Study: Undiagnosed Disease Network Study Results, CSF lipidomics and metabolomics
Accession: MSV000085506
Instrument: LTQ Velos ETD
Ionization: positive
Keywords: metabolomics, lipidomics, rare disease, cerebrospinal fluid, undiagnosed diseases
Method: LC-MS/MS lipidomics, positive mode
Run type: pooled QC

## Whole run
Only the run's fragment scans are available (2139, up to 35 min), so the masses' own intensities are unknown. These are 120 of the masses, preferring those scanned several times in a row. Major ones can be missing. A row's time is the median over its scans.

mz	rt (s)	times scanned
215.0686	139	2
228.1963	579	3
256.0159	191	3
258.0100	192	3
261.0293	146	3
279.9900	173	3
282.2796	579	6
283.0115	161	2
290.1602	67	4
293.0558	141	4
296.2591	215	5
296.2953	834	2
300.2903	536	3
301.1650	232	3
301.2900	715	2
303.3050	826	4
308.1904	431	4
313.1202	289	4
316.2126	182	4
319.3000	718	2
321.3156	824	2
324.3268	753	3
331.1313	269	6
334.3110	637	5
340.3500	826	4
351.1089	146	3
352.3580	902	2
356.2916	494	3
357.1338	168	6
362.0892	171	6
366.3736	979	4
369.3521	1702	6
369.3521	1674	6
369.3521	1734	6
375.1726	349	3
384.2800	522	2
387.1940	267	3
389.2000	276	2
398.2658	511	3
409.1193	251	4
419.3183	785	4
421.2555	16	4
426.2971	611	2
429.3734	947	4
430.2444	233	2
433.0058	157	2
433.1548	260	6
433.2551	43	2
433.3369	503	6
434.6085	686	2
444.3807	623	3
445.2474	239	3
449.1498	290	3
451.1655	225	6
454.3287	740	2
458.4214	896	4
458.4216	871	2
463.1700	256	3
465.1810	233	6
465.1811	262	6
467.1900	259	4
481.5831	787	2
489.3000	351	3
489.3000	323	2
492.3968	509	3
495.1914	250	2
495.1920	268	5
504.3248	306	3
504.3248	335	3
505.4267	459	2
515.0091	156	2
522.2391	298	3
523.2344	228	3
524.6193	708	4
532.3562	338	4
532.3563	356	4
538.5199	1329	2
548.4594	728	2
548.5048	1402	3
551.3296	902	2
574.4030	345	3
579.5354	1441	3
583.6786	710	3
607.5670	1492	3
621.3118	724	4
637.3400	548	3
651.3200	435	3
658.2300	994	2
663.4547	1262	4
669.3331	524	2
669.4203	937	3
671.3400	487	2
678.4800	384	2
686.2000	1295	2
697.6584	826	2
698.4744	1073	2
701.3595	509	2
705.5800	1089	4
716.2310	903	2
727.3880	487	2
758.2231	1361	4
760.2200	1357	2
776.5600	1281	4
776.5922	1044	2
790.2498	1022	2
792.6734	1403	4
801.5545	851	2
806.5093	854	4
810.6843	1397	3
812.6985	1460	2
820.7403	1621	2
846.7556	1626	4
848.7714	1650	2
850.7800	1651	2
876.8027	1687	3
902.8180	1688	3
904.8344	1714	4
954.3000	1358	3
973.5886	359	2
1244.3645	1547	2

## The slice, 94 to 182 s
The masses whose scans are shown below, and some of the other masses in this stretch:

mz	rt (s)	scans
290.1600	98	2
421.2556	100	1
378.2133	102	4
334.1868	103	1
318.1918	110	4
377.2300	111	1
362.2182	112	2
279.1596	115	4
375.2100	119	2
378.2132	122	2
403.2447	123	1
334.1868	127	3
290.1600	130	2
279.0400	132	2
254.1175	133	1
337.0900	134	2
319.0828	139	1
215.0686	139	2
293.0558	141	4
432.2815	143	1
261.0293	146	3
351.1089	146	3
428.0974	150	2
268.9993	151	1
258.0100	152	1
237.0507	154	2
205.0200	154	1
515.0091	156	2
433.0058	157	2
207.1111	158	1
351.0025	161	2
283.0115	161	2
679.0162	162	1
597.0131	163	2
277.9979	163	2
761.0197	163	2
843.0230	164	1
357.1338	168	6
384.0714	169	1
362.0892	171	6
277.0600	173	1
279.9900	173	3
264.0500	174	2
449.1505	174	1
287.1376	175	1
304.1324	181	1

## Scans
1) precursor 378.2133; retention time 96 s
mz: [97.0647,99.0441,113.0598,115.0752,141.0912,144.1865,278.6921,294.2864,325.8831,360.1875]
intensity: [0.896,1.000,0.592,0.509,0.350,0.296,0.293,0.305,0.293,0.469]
Best ion formula, uncertain: C17H32NO8+. A better scan would help confirm this.
Assigned peaks: 97.0647 = C6H9O+; 99.0441 = C5H7O2+; 113.0598 = C6H9O2+; 115.0752 = C6H11O2+; 141.0912 = C8H13O2+

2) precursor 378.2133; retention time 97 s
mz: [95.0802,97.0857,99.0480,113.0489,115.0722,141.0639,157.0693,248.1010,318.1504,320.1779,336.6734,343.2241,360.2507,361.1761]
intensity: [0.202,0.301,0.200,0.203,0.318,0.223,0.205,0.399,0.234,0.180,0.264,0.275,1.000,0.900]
Best ion formula, uncertain: C17H32NO8+. A better scan would help confirm this.

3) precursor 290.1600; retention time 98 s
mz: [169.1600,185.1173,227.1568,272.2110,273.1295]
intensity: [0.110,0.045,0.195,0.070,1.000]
Composition C13H24NO6+; not identified further. A better scan would help confirm this.

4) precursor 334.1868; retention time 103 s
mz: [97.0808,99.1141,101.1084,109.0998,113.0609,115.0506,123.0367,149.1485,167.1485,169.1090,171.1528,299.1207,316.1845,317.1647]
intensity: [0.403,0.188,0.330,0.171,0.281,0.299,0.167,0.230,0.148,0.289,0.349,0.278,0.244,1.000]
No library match. Formula: undetermined. Fragments with one fitting formula: 169.1090 C7H13N4O+, 115.0506 C4H7N2O2+.

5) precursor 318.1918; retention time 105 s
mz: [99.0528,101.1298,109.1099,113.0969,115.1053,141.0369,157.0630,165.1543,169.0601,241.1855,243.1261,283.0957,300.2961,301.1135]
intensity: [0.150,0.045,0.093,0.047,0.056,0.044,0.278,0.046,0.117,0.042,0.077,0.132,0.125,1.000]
Composition C15H28NO6+; not identified further. A better scan would help confirm this. Some main peaks are unassigned, so the spectrum may be mixed.

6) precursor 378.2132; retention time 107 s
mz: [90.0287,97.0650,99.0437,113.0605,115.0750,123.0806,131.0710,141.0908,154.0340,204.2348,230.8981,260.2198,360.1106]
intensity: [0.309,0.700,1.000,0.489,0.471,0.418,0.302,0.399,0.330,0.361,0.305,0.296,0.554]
Best ion formula, uncertain: C18H28N5O4+. A better scan would help confirm this.
Assigned peaks: 97.0650 = C6H9O+; 99.0437 = C5H7O2+; 113.0605 = C6H9O2+; 115.0750 = C6H11O2+; 123.0806 = C8H11O+; 131.0710 = C6H11O3+; 141.0908 = C8H13O2+

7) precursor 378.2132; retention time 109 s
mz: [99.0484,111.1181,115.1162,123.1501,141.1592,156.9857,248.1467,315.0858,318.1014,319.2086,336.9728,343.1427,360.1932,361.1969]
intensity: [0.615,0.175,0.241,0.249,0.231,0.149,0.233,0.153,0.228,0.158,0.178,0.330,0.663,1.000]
Best ion formula, uncertain: C18H28N5O4+. A better scan would help confirm this. Some main peaks are unassigned, so the spectrum may be mixed.

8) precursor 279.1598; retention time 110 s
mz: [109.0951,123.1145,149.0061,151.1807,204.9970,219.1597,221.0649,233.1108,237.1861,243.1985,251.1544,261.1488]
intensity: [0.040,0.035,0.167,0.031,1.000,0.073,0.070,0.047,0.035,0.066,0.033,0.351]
Composition C16H23O4+; not identified further. A better scan would help confirm this. Some main peaks are unassigned, so the spectrum may be mixed.

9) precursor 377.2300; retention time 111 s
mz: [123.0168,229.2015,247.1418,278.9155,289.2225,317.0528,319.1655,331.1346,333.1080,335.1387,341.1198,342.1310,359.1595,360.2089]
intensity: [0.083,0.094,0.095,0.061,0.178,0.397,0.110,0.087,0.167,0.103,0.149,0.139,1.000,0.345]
Best ion formula, uncertain: C20H34NaO5+. A better scan would help confirm this. Some main peaks are unassigned, so the spectrum may be mixed.

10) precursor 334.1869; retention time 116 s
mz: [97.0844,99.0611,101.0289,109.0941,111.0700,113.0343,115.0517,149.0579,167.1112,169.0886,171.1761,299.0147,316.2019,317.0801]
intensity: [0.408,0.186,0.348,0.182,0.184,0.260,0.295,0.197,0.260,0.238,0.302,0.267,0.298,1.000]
Best ion formula, uncertain: C15H28NO7+. A better scan would help confirm this. Some main peaks are unassigned, so the spectrum may be mixed.

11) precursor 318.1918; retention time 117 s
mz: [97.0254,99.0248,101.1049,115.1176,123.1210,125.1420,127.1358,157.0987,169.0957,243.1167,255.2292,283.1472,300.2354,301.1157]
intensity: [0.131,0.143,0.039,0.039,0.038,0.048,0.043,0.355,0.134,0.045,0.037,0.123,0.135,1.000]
Composition C15H28NO6+; not identified further. A better scan would help confirm this. Some main peaks are unassigned, so the spectrum may be mixed.

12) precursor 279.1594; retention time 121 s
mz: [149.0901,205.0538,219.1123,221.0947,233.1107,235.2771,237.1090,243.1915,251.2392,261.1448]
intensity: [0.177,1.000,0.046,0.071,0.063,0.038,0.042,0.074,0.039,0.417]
Composition C16H23O4+; not identified further. A better scan would help confirm this. Some main peaks are unassigned, so the spectrum may be mixed.

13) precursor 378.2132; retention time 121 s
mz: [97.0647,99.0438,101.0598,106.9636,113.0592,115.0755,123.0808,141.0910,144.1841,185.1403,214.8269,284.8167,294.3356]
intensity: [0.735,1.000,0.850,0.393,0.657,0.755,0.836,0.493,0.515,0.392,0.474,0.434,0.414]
Best ion formula, uncertain: C17H32NO8+. A better scan would help confirm this.
Assigned peaks: 97.0647 = C6H9O+; 99.0438 = C5H7O2+; 101.0598 = C5H9O2+; 113.0592 = C6H9O2+; 115.0755 = C6H11O2+; 123.0808 = C8H11O+; 141.0910 = C8H13O2+

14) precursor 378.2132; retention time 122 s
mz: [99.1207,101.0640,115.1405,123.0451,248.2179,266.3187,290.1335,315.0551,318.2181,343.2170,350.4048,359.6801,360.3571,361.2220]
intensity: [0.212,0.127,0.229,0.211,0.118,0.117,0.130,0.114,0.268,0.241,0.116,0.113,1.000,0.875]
Best ion formula, uncertain: C17H32NO8+. A better scan would help confirm this. Some main peaks are unassigned, so the spectrum may be mixed.

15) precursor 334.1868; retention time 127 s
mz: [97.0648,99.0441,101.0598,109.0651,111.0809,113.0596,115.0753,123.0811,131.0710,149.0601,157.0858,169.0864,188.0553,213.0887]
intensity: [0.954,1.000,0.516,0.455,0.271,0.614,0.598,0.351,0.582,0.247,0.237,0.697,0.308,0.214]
Composition C15H28NO7+; not identified further. A better scan would help confirm this.
Assigned peaks: 97.0648 = C6H9O+; 99.0441 = C5H7O2+; 101.0598 = C5H9O2+; 109.0651 = C7H9O+; 111.0809 = C7H11O+; 113.0596 = C6H9O2+; 115.0753 = C6H11O2+; 123.0811 = C8H11O+; 131.0710 = C6H11O3+; 149.0601 = C9H9O2+; 157.0858 = C8H13O3+; 169.0864 = C9H13O3+; 188.0553 = C7H10NO5+

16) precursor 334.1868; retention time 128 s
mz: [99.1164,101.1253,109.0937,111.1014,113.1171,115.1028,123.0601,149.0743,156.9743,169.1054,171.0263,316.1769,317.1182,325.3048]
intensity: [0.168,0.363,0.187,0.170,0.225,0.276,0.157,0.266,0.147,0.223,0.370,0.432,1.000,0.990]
Composition C15H28NO7+; not identified further. A better scan would help confirm this. Some main peaks are unassigned, so the spectrum may be mixed.

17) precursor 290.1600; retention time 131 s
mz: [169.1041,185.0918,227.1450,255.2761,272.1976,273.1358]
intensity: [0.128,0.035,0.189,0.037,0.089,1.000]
Composition C13H24NO6+; not identified further. A better scan would help confirm this.

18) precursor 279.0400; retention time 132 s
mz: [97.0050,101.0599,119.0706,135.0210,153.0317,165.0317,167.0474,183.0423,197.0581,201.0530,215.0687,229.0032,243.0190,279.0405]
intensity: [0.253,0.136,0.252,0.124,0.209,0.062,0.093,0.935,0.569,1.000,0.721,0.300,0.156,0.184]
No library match. Tentative formulas, best first: C6H17O8P2+, score 0.60. Top candidate: [M+H]+ of C6H16O8P2. If C6H17O8P2+: fragments: 243.0190 C6H13O6P2+, 229.0032 C5H11O6P2+, 197.0581 C6H14O5P+, 183.0423 C5H12O5P+, 167.0474 C5H12O4P+, 165.0317 C5H10O4P+, 153.0317 C4H10O4P+, 135.0210 C4H8O3P+, 119.0706 C5H11O3+, 101.0599 C5H9O2+, 97.0050 CH6O3P+. Neutral losses: 2 H2O to 243.0190.

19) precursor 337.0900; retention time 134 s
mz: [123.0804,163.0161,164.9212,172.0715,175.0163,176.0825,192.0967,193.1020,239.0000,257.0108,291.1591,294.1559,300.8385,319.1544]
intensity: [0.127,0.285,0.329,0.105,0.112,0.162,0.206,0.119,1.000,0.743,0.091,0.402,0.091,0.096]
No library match. Formula: undetermined. Fragments with one fitting formula: 123.0804 C8H11O+.

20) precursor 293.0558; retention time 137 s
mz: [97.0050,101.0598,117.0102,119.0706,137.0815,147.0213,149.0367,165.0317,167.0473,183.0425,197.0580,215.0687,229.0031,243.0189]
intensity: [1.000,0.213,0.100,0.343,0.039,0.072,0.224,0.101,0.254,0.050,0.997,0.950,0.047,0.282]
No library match. Tentative formulas, best first: C7H19O8P2+, score 0.40; C13H15ClNaO4+, score 0.10. Fragments with one fitting formula: 119.0706 C5H11O3+, 101.0598 C5H9O2+.

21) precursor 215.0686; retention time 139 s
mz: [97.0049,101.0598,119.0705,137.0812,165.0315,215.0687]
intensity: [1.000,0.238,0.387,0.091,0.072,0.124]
Best ion formula, uncertain: C6H16O6P+. Class: Organic phosphonic acids and derivatives.
Assigned peaks: 97.0049 = CH6O3P+; 101.0598 = C5H9O2+; 119.0705 = C5H11O3+; 165.0315 = C5H10O4P+; 215.0687 = C6H16O6P+ (precursor)

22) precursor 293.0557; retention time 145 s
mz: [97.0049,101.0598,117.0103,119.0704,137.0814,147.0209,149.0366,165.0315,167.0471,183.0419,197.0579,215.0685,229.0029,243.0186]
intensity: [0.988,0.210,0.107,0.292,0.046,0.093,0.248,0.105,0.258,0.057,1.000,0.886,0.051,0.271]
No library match. Tentative formulas, best first: C7H19O8P2+, score 0.31; C12H15NaO5P+, score 0.08. Fragments with one fitting formula: 119.0704 C5H11O3+, 101.0598 C5H9O2+.

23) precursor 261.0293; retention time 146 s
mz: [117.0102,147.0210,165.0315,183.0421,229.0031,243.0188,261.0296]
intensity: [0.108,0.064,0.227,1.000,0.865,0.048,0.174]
Reads as metal adduct ion.

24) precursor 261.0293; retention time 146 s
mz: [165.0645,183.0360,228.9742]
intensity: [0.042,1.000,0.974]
Reads as metal adduct ion. A better scan would help confirm this.

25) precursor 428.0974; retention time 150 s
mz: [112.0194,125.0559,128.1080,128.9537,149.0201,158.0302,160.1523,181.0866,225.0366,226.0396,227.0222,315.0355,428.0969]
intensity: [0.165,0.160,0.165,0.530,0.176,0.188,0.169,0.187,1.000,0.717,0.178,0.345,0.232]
Best ion formula, uncertain: C21H23BrN3O2+. A better scan would help confirm this.

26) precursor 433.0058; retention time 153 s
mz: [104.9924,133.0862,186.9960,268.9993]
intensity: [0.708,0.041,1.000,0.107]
Likely salt cluster ion: C10H15O10Na6+.

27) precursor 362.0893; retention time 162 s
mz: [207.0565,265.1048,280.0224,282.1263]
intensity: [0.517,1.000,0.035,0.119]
[M+Na]+ of C12H21NO8S; probably topiramate, CC1(C)OC2COC3(COS(N)(=O)=O)OC(C)(C)OC3C2O1 or a near isomer.
Assigned peaks: 265.1048 = C12H18NaO5+
Chance of each structure for C12H21NO8S [M+Na]+: topiramate, CC1(C)OC2COC3(COS(N)(=O)=O)OC(C)(C)OC3C2O1, p=26%; something else, p=74%

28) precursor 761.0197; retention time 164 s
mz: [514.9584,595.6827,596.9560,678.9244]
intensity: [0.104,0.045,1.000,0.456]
Likely salt cluster ion: C18H27O18Na10+. A better scan would help confirm this.

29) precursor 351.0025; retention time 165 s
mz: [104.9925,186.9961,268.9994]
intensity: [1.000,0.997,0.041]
Likely salt cluster ion: C8H12O8Na5+.

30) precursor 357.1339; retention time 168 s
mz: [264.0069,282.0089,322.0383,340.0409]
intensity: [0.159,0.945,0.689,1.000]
Comes out with scan 27, and together they fit one molecule, C12H21NO8S, as [M+Na]+ there and [M+NH4]+ here. So this ion is probably C12H25N2O8S+.

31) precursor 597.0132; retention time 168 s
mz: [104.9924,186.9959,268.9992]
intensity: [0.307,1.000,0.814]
Likely salt cluster ion: C14H21O14Na8+.

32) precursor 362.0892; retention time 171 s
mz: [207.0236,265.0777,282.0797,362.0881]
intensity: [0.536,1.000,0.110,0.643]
[M+Na]+ of C12H21NO8S; probably topiramate, CC1(C)OC2COC3(COS(N)(=O)=O)OC(C)(C)OC3C2O1 or a near isomer. Class: Dioxolopyrans. A better scan would help confirm this.

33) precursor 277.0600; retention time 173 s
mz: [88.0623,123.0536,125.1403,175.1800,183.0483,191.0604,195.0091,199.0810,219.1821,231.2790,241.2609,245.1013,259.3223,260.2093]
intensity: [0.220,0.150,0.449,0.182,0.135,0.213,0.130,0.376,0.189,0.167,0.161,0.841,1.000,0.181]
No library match. Formula: undetermined. Neutral losses: C3H2O3 to 191.0604.

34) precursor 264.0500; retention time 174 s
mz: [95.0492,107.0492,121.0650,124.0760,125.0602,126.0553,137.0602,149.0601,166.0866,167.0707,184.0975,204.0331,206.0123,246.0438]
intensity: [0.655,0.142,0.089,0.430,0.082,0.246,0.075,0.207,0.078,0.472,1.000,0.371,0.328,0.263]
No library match. Formula: undetermined. Fragments with one fitting formula: 137.0602 C8H9O2+, 126.0553 C6H8NO2+, 125.0602 C7H9O2+, 124.0760 C7H10NO+, 121.0650 C8H9O+, 107.0492 C7H7O+, 95.0492 C6H7O+.

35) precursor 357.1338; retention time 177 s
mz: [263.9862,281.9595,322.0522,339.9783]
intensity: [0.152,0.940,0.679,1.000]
This mass peaks at the same time as that of scan 27, and together they fit one molecule, C12H21NO8S, as [M+Na]+ there and [M+NH4]+ here. The ion is then C12H25N2O8S+.

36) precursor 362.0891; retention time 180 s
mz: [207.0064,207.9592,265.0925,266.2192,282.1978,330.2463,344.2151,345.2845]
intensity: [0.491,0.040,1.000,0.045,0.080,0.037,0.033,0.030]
[M+Na]+ of C12H21NO8S; probably topiramate, CC1(C)OC2COC3(COS(N)(=O)=O)OC(C)(C)OC3C2O1 or a near isomer. Class: Dioxolopyrans. A better scan would help confirm this.
Assigned peaks: 265.0925 = C10H17O8+

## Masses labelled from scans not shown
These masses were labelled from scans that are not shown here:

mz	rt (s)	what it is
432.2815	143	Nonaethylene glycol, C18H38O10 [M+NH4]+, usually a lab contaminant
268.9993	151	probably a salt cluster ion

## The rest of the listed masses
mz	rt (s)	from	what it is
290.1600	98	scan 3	probably C13H24NO6+
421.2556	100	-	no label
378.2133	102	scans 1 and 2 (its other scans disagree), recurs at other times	tentatively C17H32NO8+ (perhaps background, or a peak's tail)
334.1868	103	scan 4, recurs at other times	no label (perhaps background, or a peak's tail)
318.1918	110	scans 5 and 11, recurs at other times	probably C15H28NO6+ (the spectrum may be mixed) (perhaps background, or a peak's tail)
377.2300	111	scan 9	tentatively C20H34NaO5+ (the spectrum may be mixed)
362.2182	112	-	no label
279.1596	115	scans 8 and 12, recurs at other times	probably C16H23O4+ (the spectrum may be mixed) (perhaps background, or a peak's tail)
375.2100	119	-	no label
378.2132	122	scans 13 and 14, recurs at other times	tentatively C17H32NO8+ (perhaps background, or a peak's tail)
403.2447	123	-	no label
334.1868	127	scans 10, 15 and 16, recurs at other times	tentatively C15H28NO7+ (the spectrum may be mixed) (perhaps background, or a peak's tail)
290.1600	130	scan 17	probably C13H24NO6+
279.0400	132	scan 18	no label
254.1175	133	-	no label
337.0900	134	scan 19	no label
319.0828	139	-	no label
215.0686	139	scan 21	tentatively C6H16O6P+
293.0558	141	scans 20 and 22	no label
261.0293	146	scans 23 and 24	probably a metal adduct ion
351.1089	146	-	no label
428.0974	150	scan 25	tentatively C21H23BrN3O2+
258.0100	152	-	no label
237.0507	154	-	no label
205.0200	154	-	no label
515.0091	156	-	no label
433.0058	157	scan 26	probably a salt cluster ion
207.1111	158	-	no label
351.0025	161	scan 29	probably a salt cluster ion
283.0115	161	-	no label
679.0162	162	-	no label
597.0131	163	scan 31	probably a salt cluster ion
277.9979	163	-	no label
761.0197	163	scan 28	probably a salt cluster ion
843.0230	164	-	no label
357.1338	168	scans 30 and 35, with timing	probably [M+NH4]+ of the molecule that gives 362.0892 (likely topiramate or an isomer)
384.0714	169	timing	probably [M+2Na-H]+ of the molecule that gives 362.0892 (likely topiramate or an isomer)
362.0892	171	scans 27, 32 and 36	likely topiramate or an isomer, C12H21NO8S [M+Na]+
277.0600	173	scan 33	no label
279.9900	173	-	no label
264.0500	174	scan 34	no label
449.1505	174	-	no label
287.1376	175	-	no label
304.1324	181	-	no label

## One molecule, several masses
- At 171 s, 3 masses probably come from one molecule, likely topiramate or an isomer (C12H21NO8S): 362.0892 [M+Na]+, 357.1338 [M+NH4]+ and 384.0714 [M+2Na-H]+.